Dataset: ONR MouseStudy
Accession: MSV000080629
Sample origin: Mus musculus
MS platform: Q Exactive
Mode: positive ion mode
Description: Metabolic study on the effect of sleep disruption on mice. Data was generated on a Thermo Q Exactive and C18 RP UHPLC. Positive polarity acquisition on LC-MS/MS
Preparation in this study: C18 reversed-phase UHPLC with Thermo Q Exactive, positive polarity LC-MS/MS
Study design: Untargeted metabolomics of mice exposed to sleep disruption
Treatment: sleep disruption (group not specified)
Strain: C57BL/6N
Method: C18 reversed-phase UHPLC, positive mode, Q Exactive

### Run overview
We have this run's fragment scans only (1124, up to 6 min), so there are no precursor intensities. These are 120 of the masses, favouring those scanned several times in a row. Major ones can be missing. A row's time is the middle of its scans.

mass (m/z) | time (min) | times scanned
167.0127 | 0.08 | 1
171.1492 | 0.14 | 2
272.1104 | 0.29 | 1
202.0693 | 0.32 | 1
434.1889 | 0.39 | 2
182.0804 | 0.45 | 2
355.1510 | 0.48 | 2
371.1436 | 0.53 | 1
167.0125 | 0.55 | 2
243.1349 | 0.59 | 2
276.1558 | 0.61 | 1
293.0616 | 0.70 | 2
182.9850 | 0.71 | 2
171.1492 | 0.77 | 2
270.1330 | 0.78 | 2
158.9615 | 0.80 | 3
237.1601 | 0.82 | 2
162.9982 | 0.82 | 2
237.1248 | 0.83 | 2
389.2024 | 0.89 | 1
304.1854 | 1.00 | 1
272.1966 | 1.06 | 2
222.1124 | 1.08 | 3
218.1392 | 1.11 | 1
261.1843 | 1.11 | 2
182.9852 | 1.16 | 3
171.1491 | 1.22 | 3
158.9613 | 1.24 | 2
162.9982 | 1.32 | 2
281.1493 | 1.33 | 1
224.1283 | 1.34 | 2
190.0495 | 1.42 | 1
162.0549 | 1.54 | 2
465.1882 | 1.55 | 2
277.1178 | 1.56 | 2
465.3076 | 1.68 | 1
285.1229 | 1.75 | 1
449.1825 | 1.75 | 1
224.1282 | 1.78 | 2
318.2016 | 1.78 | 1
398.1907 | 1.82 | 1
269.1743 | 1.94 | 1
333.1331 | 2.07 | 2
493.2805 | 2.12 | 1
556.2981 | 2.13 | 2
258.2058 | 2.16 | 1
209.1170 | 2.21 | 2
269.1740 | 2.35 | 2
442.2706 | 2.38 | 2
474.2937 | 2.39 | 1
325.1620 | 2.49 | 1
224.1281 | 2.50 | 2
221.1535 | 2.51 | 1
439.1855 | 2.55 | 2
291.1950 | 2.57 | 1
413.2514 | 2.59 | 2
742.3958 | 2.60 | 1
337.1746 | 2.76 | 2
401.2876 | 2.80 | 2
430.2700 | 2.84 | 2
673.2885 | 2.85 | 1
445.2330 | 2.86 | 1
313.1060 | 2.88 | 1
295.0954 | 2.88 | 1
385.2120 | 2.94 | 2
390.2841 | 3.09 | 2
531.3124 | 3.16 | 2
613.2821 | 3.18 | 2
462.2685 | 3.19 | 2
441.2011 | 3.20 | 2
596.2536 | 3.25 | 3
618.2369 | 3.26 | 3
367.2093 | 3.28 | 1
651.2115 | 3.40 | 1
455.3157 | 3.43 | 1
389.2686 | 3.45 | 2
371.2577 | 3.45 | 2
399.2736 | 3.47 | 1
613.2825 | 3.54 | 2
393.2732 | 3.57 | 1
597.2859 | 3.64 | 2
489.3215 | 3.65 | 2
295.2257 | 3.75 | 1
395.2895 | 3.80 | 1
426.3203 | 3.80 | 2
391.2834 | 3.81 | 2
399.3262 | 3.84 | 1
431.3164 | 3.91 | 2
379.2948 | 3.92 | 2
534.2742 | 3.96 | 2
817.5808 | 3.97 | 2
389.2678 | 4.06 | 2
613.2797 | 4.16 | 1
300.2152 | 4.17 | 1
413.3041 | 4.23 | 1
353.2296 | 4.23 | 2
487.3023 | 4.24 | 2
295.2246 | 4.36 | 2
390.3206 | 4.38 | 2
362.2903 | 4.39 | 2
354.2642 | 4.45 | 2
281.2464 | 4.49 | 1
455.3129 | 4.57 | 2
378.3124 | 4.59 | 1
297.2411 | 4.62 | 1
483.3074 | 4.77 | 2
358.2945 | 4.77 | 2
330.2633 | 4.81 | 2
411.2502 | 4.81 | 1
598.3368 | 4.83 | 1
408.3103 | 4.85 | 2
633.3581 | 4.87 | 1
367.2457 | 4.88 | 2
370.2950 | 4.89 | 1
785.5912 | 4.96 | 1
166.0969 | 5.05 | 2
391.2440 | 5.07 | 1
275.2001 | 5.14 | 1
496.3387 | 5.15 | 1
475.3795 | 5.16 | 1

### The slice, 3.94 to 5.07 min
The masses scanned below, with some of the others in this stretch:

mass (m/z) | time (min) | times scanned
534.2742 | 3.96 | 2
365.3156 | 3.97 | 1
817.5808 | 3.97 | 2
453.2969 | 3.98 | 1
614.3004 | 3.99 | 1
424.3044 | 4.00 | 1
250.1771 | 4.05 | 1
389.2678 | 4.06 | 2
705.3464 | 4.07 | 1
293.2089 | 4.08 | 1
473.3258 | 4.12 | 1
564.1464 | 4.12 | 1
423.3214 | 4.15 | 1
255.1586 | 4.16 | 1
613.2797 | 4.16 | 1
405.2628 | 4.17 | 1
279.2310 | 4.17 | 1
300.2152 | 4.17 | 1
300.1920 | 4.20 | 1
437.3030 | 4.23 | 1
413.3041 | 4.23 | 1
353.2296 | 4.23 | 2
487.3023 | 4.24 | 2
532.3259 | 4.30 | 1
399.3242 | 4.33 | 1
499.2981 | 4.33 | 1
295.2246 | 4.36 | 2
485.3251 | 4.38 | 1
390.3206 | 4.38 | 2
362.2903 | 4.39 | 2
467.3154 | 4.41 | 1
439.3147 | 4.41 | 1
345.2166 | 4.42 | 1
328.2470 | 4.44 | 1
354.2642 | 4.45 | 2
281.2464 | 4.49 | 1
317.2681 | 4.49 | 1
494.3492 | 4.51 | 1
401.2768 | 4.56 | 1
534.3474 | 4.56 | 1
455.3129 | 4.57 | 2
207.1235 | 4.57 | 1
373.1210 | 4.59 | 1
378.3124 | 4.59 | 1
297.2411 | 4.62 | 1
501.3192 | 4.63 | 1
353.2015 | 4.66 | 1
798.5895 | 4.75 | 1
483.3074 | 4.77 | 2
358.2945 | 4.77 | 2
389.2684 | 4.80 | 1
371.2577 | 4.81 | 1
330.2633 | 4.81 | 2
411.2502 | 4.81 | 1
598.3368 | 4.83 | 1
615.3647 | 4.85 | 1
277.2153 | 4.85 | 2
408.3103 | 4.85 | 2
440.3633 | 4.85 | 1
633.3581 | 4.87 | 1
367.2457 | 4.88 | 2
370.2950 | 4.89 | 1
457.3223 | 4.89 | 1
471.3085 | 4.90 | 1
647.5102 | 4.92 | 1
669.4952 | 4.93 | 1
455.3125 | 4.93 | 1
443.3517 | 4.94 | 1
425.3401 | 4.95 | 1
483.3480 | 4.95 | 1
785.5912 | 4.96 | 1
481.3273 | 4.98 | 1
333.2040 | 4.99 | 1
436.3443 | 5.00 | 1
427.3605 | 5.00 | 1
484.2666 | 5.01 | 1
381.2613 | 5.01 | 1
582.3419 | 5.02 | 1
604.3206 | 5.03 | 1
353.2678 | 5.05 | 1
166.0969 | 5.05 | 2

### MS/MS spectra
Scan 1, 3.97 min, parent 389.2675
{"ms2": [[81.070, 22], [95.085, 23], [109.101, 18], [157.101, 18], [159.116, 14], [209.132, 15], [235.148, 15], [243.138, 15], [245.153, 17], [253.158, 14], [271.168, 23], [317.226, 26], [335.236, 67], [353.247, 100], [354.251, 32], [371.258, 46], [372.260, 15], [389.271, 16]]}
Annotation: Composition C24H37O4+; not identified further. Likely class: Steroids and steroid derivatives.
Fragment ions:
- 81.070 C6H9+
- 95.085 C7H11+
- 109.101 C8H13+
- 157.101 C12H13+
- 159.116 C12H15+
- 209.132 C16H17+
- 243.138 C16H19O2+
- 245.153 C16H21O2+
- 271.168 C18H23O2+
- 317.226 C24H29+
- 335.236 C24H31O+ (loss of 3 H2O)
- 353.247 C24H33O2+ (loss of 2 H2O)
- 371.258 C24H35O3+ (loss of H2O)
- 389.271 C24H37O4+ precursor

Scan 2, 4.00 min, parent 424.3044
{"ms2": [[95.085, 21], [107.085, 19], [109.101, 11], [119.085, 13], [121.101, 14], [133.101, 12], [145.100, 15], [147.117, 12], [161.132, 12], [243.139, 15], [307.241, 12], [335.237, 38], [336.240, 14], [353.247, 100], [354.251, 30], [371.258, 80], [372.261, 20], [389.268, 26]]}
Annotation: [M+NH4]+ of C24H38O5; probably CC(CCC(=O)O)C1CCC2C3C(=O)C(O)C4CC(O)CCC4(C)C3CCC12C or a near isomer. Likely class: Steroids and steroid derivatives.
Possible structures for C24H38O5 [M+NH4]+ (probability):
- CC(CCC(=O)O)C1CCC2C3C(=O)C(O)C4CC(O)CCC4(C)C3CCC12C (0.14)
- other (0.86)
Fragment ions:
- 95.085 C7H11+
- 107.085 C8H11+
- 109.101 C8H13+
- 119.085 C9H11+
- 121.101 C9H13+
- 133.101 C10H13+
- 145.100 C11H13+
- 147.117 C11H15+
- 161.132 C12H17+
- 307.241 C23H31+
- 335.237 C24H31O+
- 353.247 C24H33O2+
- 371.258 C24H35O3+ (loss of 2 H2O + NH3)
- 389.268 C24H37O4+ (loss of H2O + NH3)

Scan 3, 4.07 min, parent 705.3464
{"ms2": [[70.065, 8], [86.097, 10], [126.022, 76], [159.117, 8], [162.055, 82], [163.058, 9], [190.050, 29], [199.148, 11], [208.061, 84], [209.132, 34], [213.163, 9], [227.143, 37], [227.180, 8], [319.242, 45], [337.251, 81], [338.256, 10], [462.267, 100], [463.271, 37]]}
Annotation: Fragments with one fitting formula: 159.117 C12H15+, 86.097 C5H12N+, 70.065 C4H8N+. No confident formula. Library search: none.

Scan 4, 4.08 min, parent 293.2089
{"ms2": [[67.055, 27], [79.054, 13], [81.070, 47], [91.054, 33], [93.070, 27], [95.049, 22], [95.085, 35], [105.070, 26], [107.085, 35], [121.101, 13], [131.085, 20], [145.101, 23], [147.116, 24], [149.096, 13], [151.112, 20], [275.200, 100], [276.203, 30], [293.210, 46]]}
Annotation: Composition C18H29O3+; not identified further. Likely class: Fatty Acyls.
Fragment ions:
- 67.055 C5H7+
- 79.054 C6H7+
- 81.070 C6H9+
- 91.054 C7H7+
- 93.070 C7H9+
- 95.049 C6H7O+
- 95.085 C7H11+
- 105.070 C8H9+
- 107.085 C8H11+
- 121.101 C9H13+
- 131.085 C10H11+
- 145.101 C11H13+
- 147.116 C11H15+
- 149.096 C10H13O+
- 151.112 C10H15O+
- 275.200 C18H27O2+ (loss of H2O)
- 293.210 C18H29O3+ precursor

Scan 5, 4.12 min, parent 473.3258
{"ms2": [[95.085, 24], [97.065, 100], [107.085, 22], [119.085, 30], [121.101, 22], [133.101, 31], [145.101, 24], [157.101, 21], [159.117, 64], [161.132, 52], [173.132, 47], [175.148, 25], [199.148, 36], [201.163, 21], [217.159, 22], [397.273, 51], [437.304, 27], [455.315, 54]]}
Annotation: Composition C29H45O5+; not identified further.
Fragment ions:
- 95.085 C7H11+
- 97.065 C6H9O+
- 107.085 C8H11+
- 119.085 C9H11+
- 121.101 C9H13+
- 133.101 C10H13+
- 145.101 C11H13+
- 157.101 C12H13+
- 159.117 C12H15+
- 161.132 C12H17+
- 173.132 C13H17+
- 175.148 C13H19+
- 199.148 C15H19+
- 201.163 C15H21+
- 217.159 C15H21O+
- 397.273 C26H37O3+ (loss of C3H8O2)
- 437.304 C29H41O3+ (loss of 2 H2O)
- 455.315 C29H43O4+ (loss of H2O)

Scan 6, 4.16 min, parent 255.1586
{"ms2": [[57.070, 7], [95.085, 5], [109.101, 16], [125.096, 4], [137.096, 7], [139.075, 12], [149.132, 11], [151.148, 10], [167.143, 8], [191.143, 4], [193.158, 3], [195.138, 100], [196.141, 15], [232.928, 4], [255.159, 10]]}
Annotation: Likely formula C14H22O4 ([M+H]+, ion C14H23O4+).
Fragment ions:
- 57.070 C4H9+
- 95.085 C7H11+
- 109.101 C8H13+
- 125.096 C8H13O+
- 137.096 C9H13O+
- 139.075 C8H11O2+
- 149.132 C11H17+
- 151.148 C11H19+
- 167.143 C11H19O+ (loss of C3H4O3)
- 195.138 C12H19O2+ (loss of C2H4O2)
- 255.159 C14H23O4+ precursor

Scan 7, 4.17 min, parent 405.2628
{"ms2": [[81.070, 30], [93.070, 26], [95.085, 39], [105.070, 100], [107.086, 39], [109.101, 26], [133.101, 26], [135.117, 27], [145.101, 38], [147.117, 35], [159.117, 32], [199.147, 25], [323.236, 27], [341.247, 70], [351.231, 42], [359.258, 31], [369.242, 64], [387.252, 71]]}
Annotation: Composition C24H37O5+; not identified further. Likely class: Steroids and steroid derivatives.
Fragment ions:
- 81.070 C6H9+
- 93.070 C7H9+
- 95.085 C7H11+
- 105.070 C8H9+
- 107.086 C8H11+
- 109.101 C8H13+
- 133.101 C10H13+
- 135.117 C10H15+
- 145.101 C11H13+
- 147.117 C11H15+
- 159.117 C12H15+
- 199.147 C15H19+
- 323.236 C23H31O+
- 341.247 C23H33O2+ (loss of CH2O2 + H2O)
- 351.231 C24H31O2+ (loss of 3 H2O)
- 359.258 C23H35O3+ (loss of CH2O2)
- 369.242 C24H33O3+ (loss of 2 H2O)
- 387.252 C24H35O4+ (loss of H2O)

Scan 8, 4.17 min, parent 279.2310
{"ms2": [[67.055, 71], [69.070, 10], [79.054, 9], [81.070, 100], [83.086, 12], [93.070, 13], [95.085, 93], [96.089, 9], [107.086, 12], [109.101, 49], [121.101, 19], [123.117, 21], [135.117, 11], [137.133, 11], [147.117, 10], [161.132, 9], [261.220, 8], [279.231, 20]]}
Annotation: Composition C18H31O2+; not identified further. Likely class: Fatty Acyls.
Fragment ions:
- 67.055 C5H7+
- 69.070 C5H9+
- 79.054 C6H7+
- 81.070 C6H9+
- 83.086 C6H11+
- 93.070 C7H9+
- 95.085 C7H11+
- 107.086 C8H11+
- 109.101 C8H13+
- 121.101 C9H13+
- 123.117 C9H15+
- 135.117 C10H15+
- 137.133 C10H17+
- 147.117 C11H15+
- 161.132 C12H17+
- 261.220 C18H29O+ (loss of H2O)
- 279.231 C18H31O2+ precursor

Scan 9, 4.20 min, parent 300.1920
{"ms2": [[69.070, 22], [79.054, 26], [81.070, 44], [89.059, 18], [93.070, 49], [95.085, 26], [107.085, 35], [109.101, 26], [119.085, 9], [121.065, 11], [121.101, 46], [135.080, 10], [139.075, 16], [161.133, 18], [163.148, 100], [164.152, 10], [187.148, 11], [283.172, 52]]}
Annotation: Tentative composition C19H26NO2+.
Fragment ions:
- 69.070 C5H9+
- 79.054 C6H7+
- 81.070 C6H9+
- 93.070 C7H9+
- 95.085 C7H11+
- 107.085 C8H11+
- 109.101 C8H13+
- 119.085 C9H11+
- 121.065 C8H9O+
- 121.101 C9H13+
- 135.080 C9H11O+
- 139.075 C8H11O2+
- 161.133 C12H17+
- 163.148 C12H19+
- 187.148 C14H19+

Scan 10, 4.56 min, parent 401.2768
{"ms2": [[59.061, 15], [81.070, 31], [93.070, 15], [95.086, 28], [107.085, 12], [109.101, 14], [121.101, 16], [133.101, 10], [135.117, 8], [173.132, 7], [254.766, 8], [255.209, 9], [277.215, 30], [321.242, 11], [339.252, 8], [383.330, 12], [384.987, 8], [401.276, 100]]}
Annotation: Likely formula C22H38N2O3 ([M+Na]+, ion C22H38N2NaO3+). This ion alone may not settle the call.
Fragment ions:
- 59.061 C2H7N2+
- 81.070 C6H9+
- 93.070 C7H9+
- 95.086 C7H11+
- 107.085 C8H11+
- 109.101 C8H13+
- 121.101 C9H13+
- 133.101 C10H13+
- 135.117 C10H15+
- 173.132 C13H17+
- 401.276 C22H38N2NaO3+ precursor

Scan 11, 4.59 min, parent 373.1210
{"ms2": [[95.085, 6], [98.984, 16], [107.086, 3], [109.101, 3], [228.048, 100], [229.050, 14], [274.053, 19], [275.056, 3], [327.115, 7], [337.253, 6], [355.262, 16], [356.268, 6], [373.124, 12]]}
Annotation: Likely formula C19H20N2O4S ([M+H]+, ion C19H21N2O4S+).
Possible structures for C19H20N2O4S [M+H]+ (probability):
- CC(C(=O)NC(C(=O)O)C(C)C)c1ccc2oc(-c3cccs3)nc2c1 (in silico) (0.19)
- other (0.81)
Fragment ions:
- 95.085 C7H11+
- 228.048 C13H10NOS+
- 274.053 C14H12NO3S+ (loss of C5H9NO)
- 327.115 C18H19N2O2S+ (loss of CH2O2)
- 373.124 C19H21N2O4S+ precursor

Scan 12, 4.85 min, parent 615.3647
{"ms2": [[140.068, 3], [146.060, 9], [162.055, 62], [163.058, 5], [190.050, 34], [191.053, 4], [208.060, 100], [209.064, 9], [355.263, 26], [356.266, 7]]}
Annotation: Tentative composition C34H51N2O8+. Likely class: Steroids and steroid derivatives.
Fragment ions:
- 146.060 C9H8NO+
- 162.055 C9H8NO2+
- 190.050 C10H8NO3+
- 208.060 C10H10NO4+
- 355.263 C24H35O2+

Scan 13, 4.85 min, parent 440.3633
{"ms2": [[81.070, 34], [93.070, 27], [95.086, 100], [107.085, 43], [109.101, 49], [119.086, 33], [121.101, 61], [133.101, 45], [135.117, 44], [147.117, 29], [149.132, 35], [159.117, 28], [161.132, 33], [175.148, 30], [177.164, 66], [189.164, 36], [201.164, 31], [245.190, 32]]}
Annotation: Fragments with one fitting formula: 161.132 C12H17+, 159.117 C12H15+, 149.132 C11H17+, 147.117 C11H15+, 135.117 C10H15+, 133.101 C10H13+, 121.101 C9H13+, 119.086 C9H11+, 109.101 C8H13+, 107.085 C8H11+, 95.086 C7H11+, 93.070 C7H9+, 81.070 C6H9+. Tentative formulas, best first: C28H46N3O+, score 0.28. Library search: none.

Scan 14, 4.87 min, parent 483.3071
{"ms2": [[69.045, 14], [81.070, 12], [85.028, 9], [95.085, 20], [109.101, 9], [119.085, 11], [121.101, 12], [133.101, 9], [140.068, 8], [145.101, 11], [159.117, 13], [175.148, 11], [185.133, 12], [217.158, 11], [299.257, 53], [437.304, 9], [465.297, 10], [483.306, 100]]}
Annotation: Tentative composition C30H43O5+. This ion alone may not settle the call.
Fragment ions:
- 81.070 C6H9+
- 85.028 C4H5O2+
- 95.085 C7H11+
- 109.101 C8H13+
- 119.085 C9H11+
- 121.101 C9H13+
- 133.101 C10H13+
- 145.101 C11H13+
- 159.117 C12H15+
- 175.148 C13H19+
- 185.133 C14H17+
- 217.158 C15H21O+
- 299.257 C18H35O3+
- 437.304 C29H41O3+ (loss of CH2O2)
- 465.297 C30H41O4+ (loss of H2O)
- 483.306 C30H43O5+ precursor

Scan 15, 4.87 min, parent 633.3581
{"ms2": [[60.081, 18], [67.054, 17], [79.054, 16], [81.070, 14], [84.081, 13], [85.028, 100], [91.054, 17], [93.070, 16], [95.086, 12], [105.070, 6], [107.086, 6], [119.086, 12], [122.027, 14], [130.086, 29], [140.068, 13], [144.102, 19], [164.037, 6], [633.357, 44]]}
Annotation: Fragments with one fitting formula: 119.086 C9H11+, 107.086 C8H11+, 105.070 C8H9+, 95.086 C7H11+, 93.070 C7H9+, 91.054 C7H7+, 85.028 C4H5O2+, 84.081 C5H10N+, 81.070 C6H9+, 79.054 C6H7+, 67.054 C5H7+, 60.081 C3H10N+. Commonly read as 91.054 (benzyl or tropylium), 85.028 (the acylcarnitine marker), though other structures fit. No confident formula. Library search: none.

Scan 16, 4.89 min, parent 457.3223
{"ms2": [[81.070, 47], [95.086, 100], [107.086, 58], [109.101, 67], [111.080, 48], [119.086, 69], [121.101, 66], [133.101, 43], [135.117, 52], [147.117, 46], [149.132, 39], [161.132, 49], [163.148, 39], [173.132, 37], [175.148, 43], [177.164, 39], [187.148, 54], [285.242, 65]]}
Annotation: Fragments with one fitting formula: 163.148 C12H19+, 161.132 C12H17+, 149.132 C11H17+, 147.117 C11H15+, 135.117 C10H15+, 133.101 C10H13+, 121.101 C9H13+, 119.086 C9H11+, 109.101 C8H13+, 107.086 C8H11+, 95.086 C7H11+, 81.070 C6H9+. No confident formula. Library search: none.

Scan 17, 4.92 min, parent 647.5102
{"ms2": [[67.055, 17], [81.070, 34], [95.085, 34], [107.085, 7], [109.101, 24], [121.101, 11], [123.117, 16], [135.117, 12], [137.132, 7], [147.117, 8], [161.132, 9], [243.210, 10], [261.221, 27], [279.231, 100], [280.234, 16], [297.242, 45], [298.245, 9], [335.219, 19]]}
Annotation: Tentative composition C36H71O9+. This ion alone may not settle the call.
Fragment ions:
- 67.055 C5H7+
- 81.070 C6H9+
- 95.085 C7H11+
- 107.085 C8H11+
- 109.101 C8H13+
- 121.101 C9H13+
- 123.117 C9H15+
- 135.117 C10H15+
- 137.132 C10H17+
- 147.117 C11H15+
- 161.132 C12H17+
- 243.210 C18H27+
- 261.221 C18H29O+
- 279.231 C18H31O2+
- 297.242 C18H33O3+
- 335.219 C20H31O4+

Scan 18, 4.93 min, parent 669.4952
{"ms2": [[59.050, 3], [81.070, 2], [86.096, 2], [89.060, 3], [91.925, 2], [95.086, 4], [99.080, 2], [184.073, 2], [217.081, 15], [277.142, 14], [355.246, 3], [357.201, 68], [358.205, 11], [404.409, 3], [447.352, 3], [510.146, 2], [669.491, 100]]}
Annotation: Likely formula C36H70O9 ([M+Na]+, ion C36H70NaO9+). This ion alone may not settle the call.
Fragment ions:
- 59.050 C3H7O+
- 95.086 C7H11+
- 669.491 C36H70NaO9+ precursor

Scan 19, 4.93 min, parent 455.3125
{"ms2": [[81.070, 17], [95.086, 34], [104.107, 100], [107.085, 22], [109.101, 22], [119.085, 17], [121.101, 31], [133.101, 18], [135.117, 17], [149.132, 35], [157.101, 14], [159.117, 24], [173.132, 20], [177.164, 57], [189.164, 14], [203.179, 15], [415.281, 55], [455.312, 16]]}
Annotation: Fragments with one fitting formula: 173.132 C13H17+, 159.117 C12H15+, 157.101 C12H13+, 149.132 C11H17+, 135.117 C10H15+, 133.101 C10H13+, 121.101 C9H13+, 119.085 C9H11+, 109.101 C8H13+, 107.085 C8H11+, 104.107 C5H14NO+, 95.086 C7H11+, 81.070 C6H9+. Commonly read as 104.107 (choline), though other structures fit. Tentative formulas, best first: C24H43N2O6+, score 0.09. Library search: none.

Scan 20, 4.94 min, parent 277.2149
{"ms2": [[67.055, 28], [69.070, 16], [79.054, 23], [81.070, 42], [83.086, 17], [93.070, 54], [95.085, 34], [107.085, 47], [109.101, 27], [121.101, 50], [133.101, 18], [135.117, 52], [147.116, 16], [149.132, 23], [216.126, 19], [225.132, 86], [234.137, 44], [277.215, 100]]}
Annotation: Composition C18H29O2+; not identified further.
Fragment ions:
- 67.055 C5H7+
- 69.070 C5H9+
- 79.054 C6H7+
- 81.070 C6H9+
- 83.086 C6H11+
- 93.070 C7H9+
- 95.085 C7H11+
- 107.085 C8H11+
- 109.101 C8H13+
- 121.101 C9H13+
- 133.101 C10H13+
- 135.117 C10H15+
- 147.116 C11H15+
- 149.132 C11H17+
- 277.215 C18H29O2+ precursor

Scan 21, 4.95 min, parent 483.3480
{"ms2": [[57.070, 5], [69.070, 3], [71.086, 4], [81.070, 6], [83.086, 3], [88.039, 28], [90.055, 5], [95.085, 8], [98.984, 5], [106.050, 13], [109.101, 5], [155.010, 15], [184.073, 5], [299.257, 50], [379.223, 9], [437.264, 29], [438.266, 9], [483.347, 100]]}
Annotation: Tentative composition C29H48NaO4+. This ion alone may not settle the call.

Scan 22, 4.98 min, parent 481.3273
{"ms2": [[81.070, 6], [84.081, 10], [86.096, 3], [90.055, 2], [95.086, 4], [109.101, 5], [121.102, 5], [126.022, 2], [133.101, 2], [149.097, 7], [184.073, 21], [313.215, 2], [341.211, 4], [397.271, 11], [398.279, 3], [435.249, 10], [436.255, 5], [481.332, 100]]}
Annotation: Fragments with one fitting formula: 133.101 C10H13+, 121.102 C9H13+, 109.101 C8H13+, 95.086 C7H11+, 90.055 C3H8NO2+, 86.096 C5H12N+, 84.081 C5H10N+, 81.070 C6H9+. Commonly read as 84.081 (lysine or pipecolate immonium), though other structures fit. No confident formula. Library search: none.

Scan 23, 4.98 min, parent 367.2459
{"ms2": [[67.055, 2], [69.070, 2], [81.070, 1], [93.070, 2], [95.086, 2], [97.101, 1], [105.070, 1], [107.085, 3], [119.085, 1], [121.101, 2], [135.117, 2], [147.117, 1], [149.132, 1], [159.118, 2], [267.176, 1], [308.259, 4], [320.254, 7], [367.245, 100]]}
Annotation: Fragments with one fitting formula: 159.118 C12H15+, 149.132 C11H17+, 147.117 C11H15+, 135.117 C10H15+, 121.101 C9H13+, 119.085 C9H11+, 107.085 C8H11+, 105.070 C8H9+, 97.101 C7H13+, 95.086 C7H11+, 93.070 C7H9+, 81.070 C6H9+, 69.070 C5H9+, 67.055 C5H7+. No confident formula. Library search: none.

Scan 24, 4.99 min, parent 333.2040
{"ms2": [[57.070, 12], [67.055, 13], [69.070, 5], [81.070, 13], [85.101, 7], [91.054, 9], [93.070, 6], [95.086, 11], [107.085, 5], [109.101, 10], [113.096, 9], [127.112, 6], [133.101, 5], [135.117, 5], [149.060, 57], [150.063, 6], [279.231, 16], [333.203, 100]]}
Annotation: Tentative composition C18H30NaO4+.
Fragment ions:
- 57.070 C4H9+
- 67.055 C5H7+
- 69.070 C5H9+
- 81.070 C6H9+
- 85.101 C6H13+
- 91.054 C7H7+
- 93.070 C7H9+
- 95.086 C7H11+
- 107.085 C8H11+
- 109.101 C8H13+
- 113.096 C7H13O+
- 127.112 C8H15O+
- 133.101 C10H13+
- 135.117 C10H15+
- 149.060 C9H9O2+
- 333.203 C18H30NaO4+ precursor

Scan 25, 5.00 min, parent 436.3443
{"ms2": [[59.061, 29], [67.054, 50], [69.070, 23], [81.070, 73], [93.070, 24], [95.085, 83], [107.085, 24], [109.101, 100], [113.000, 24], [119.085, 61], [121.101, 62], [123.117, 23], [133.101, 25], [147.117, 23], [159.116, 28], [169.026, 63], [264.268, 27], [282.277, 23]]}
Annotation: Composition C26H46NO4+; not identified further. This scan alone may not settle the call.
Fragment ions:
- 67.054 C5H7+
- 69.070 C5H9+
- 81.070 C6H9+
- 93.070 C7H9+
- 95.085 C7H11+
- 107.085 C8H11+
- 109.101 C8H13+
- 119.085 C9H11+
- 121.101 C9H13+
- 123.117 C9H15+
- 133.101 C10H13+
- 147.117 C11H15+
- 159.116 C12H15+
- 264.268 C18H34N+
- 282.277 C18H36NO+

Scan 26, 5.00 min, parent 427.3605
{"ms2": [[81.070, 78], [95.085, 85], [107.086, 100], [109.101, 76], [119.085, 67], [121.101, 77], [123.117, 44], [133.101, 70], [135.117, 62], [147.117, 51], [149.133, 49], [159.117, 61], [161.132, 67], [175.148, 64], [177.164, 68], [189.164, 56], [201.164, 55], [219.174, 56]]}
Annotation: Fragments with one fitting formula: 161.132 C12H17+, 159.117 C12H15+, 149.133 C11H17+, 147.117 C11H15+, 135.117 C10H15+, 133.101 C10H13+, 123.117 C9H15+, 121.101 C9H13+, 119.085 C9H11+, 109.101 C8H13+, 107.086 C8H11+, 95.085 C7H11+, 81.070 C6H9+. No confident formula. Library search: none.

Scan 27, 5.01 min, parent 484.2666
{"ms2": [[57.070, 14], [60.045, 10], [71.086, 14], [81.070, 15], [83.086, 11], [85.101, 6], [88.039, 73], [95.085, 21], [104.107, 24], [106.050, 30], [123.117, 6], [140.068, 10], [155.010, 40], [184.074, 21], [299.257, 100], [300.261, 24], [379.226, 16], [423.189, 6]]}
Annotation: A weak lead: LPS 15:0, C21H42NO9P, [M+H]+.
Fragment ions:
- 57.070 C4H9+
- 60.045 C2H6NO+
- 71.086 C5H11+
- 81.070 C6H9+
- 83.086 C6H11+
- 85.101 C6H13+
- 88.039 C3H6NO2+
- 95.085 C7H11+
- 104.107 C5H14NO+
- 106.050 C3H8NO3+
- 123.117 C9H15+
- 155.010 C3H8O5P+
- 184.074 C5H15NO4P+
- 299.257 C18H35O3+
- 379.226 C18H36O6P+

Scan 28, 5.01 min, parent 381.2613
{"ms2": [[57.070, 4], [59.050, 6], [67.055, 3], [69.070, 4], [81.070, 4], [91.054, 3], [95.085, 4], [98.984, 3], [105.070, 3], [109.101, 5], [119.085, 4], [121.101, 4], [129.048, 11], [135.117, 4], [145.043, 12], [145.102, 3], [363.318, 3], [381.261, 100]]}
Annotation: Fragments with one fitting formula: 145.102 C11H13+, 135.117 C10H15+, 121.101 C9H13+, 119.085 C9H11+, 109.101 C8H13+, 105.070 C8H9+, 95.085 C7H11+, 91.054 C7H7+, 81.070 C6H9+, 69.070 C5H9+, 67.055 C5H7+, 59.050 C3H7O+, 57.070 C4H9+. Commonly read as 91.054 (benzyl or tropylium), though other structures fit. No confident formula. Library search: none.

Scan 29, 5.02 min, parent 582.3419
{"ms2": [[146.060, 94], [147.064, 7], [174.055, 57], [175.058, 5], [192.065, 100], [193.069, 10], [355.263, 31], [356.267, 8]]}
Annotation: Likely formula C34H47NO7 ([M+H]+, ion C34H48NO7+). Likely class: Steroids and steroid derivatives. This scan alone may not settle the call.
Possible structures for C34H47NO7 [M+H]+ (probability):
- CC(CCC(=O)O)C1CCC2C3C(O)CC4CC(OC(=O)CC5C(=O)Nc6ccccc65)CCC4(C)C3CC(O)C12C (in silico) (0.15)
- other (0.85)
Fragment ions:
- 146.060 C9H8NO+
- 174.055 C10H8NO2+
- 192.065 C10H10NO3+
- 355.263 C24H35O2+

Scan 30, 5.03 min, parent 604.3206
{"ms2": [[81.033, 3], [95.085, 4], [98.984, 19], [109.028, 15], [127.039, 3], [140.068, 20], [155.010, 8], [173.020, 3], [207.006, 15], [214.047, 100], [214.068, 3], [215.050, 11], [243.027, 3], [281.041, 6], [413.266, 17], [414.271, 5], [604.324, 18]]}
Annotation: Appears at about the same time as scan 29, and the two masses fit one molecule, C34H47NO7, as [M+H]+ there and [M+Na]+ here. That would make the ion C34H47NNaO7+.
Possible structures for C34H47NO7 [M+Na]+ (probability):
- CC(CCC(=O)O)C1CCC2C3C(O)CC4CC(OC(=O)CC5C(=O)Nc6ccccc65)CCC4(C)C3CC(O)C12C (in silico) (0.14)
- other (0.86)
Fragment ions:
- 109.028 C6H5O2+
- 140.068 C5H11NNaO2+
- 214.047 C10H9NNaO3+
- 604.324 C34H47NNaO7+ precursor

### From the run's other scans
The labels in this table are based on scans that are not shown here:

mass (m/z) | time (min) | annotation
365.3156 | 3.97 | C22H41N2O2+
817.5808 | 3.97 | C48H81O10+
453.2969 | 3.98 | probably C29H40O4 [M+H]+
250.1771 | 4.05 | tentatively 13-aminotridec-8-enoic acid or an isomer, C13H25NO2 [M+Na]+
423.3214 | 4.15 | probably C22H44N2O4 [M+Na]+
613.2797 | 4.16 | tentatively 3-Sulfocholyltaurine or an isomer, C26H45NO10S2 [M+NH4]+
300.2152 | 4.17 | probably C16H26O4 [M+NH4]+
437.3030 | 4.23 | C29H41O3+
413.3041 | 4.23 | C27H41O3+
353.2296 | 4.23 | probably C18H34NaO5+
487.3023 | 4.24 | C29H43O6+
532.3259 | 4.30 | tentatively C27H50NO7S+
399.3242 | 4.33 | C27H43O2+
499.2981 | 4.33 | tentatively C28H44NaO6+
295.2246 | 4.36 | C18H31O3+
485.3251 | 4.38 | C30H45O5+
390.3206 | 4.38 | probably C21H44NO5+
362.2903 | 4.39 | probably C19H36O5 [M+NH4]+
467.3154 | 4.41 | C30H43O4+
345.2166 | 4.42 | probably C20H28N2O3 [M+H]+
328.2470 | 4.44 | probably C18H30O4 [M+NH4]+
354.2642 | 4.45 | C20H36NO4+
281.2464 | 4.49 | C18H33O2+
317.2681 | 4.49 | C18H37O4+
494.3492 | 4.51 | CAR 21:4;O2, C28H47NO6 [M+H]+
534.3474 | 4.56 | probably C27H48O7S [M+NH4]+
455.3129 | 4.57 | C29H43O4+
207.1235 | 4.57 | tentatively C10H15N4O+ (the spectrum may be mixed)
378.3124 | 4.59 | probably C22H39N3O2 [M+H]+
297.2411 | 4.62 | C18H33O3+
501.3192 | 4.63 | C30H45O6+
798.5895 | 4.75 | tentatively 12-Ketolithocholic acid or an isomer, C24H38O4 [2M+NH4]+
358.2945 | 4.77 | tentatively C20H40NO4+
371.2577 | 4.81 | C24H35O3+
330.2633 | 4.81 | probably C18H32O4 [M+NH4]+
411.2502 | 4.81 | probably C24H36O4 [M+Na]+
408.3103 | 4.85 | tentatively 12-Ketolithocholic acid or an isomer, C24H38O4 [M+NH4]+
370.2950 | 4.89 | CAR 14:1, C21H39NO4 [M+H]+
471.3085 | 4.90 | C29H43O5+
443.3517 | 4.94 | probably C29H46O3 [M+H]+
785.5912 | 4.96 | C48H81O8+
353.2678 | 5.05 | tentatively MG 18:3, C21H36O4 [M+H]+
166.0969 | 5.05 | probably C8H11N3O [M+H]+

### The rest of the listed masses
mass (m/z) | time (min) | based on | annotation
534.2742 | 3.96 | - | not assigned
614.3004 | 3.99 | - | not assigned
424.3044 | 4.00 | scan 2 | likely CC(CCC(=O)O)C1CCC2C3C(=O)C(O)C4CC(O)CCC4(C)C3CCC12C or an isomer, C24H38O5 [M+NH4]+
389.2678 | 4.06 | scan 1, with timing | probably [M+H-H2O]+ of the molecule that gives 424.3044 (C24H38O5)
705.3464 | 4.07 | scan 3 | not assigned
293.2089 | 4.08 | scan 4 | C18H29O3+
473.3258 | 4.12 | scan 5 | C29H45O5+
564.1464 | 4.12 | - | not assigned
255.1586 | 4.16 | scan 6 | probably C14H22O4 [M+H]+
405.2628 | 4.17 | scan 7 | C24H37O5+
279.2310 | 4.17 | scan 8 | C18H31O2+
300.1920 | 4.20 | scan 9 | tentatively C19H26NO2+
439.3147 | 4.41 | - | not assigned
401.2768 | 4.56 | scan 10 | probably C22H38N2O3 [M+Na]+
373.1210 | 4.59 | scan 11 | probably C19H20N2O4S [M+H]+
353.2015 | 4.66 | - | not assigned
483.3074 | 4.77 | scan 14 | tentatively C30H43O5+
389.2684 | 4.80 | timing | probably [M+H]+ of the molecule that gives 411.2502 (C24H36O4)
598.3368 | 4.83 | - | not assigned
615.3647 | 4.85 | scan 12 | tentatively C34H51N2O8+
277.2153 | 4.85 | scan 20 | C18H29O2+
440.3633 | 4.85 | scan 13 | not assigned
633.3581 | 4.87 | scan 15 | not assigned
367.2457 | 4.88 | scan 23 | not assigned
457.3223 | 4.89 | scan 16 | not assigned
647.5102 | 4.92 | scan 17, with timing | probably [M+H]+ of the molecule that gives 669.4952 (C36H70O9)
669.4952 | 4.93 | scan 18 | probably C36H70O9 [M+Na]+
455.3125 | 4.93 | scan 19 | not assigned
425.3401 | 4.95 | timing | probably [M+H-H2O]+ of the molecule that gives 443.3517 (C29H46O3)
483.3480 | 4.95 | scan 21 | tentatively C29H48NaO4+
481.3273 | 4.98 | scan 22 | not assigned
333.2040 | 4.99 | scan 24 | tentatively C18H30NaO4+
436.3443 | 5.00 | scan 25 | probably C26H46NO4+
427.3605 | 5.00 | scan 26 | not assigned
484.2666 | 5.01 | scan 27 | tentatively LPS 15:0, C21H42NO9P [M+H]+
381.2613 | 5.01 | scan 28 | not assigned
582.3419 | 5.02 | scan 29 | probably C34H47NO7 [M+H]+
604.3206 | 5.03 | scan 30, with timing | probably [M+Na]+ of the molecule that gives 582.3419 (C34H47NO7)

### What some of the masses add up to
- At 4.00 min, 2 masses probably come from one molecule, likely CC(CCC(=O)O)C1CCC2C3C(=O)C(O)C4CC(O)CCC4(C)C3CCC12C or an isomer (C24H38O5): 424.3044 [M+NH4]+ and 389.2678 [M+H-H2O]+.
- At 4.81 min, 2 masses probably come from one molecule, C24H36O4: 411.2502 [M+Na]+ and 389.2684 [M+H]+.
- At 4.93 min, 2 masses probably come from one molecule, C36H70O9: 669.4952 [M+Na]+ and 647.5102 [M+H]+.
- At 4.94 min, 2 masses probably come from one molecule, C29H46O3: 443.3517 [M+H]+ and 425.3401 [M+H-H2O]+.
- At 5.02 min, 2 masses probably come from one molecule, C34H47NO7: 582.3419 [M+H]+ and 604.3206 [M+Na]+.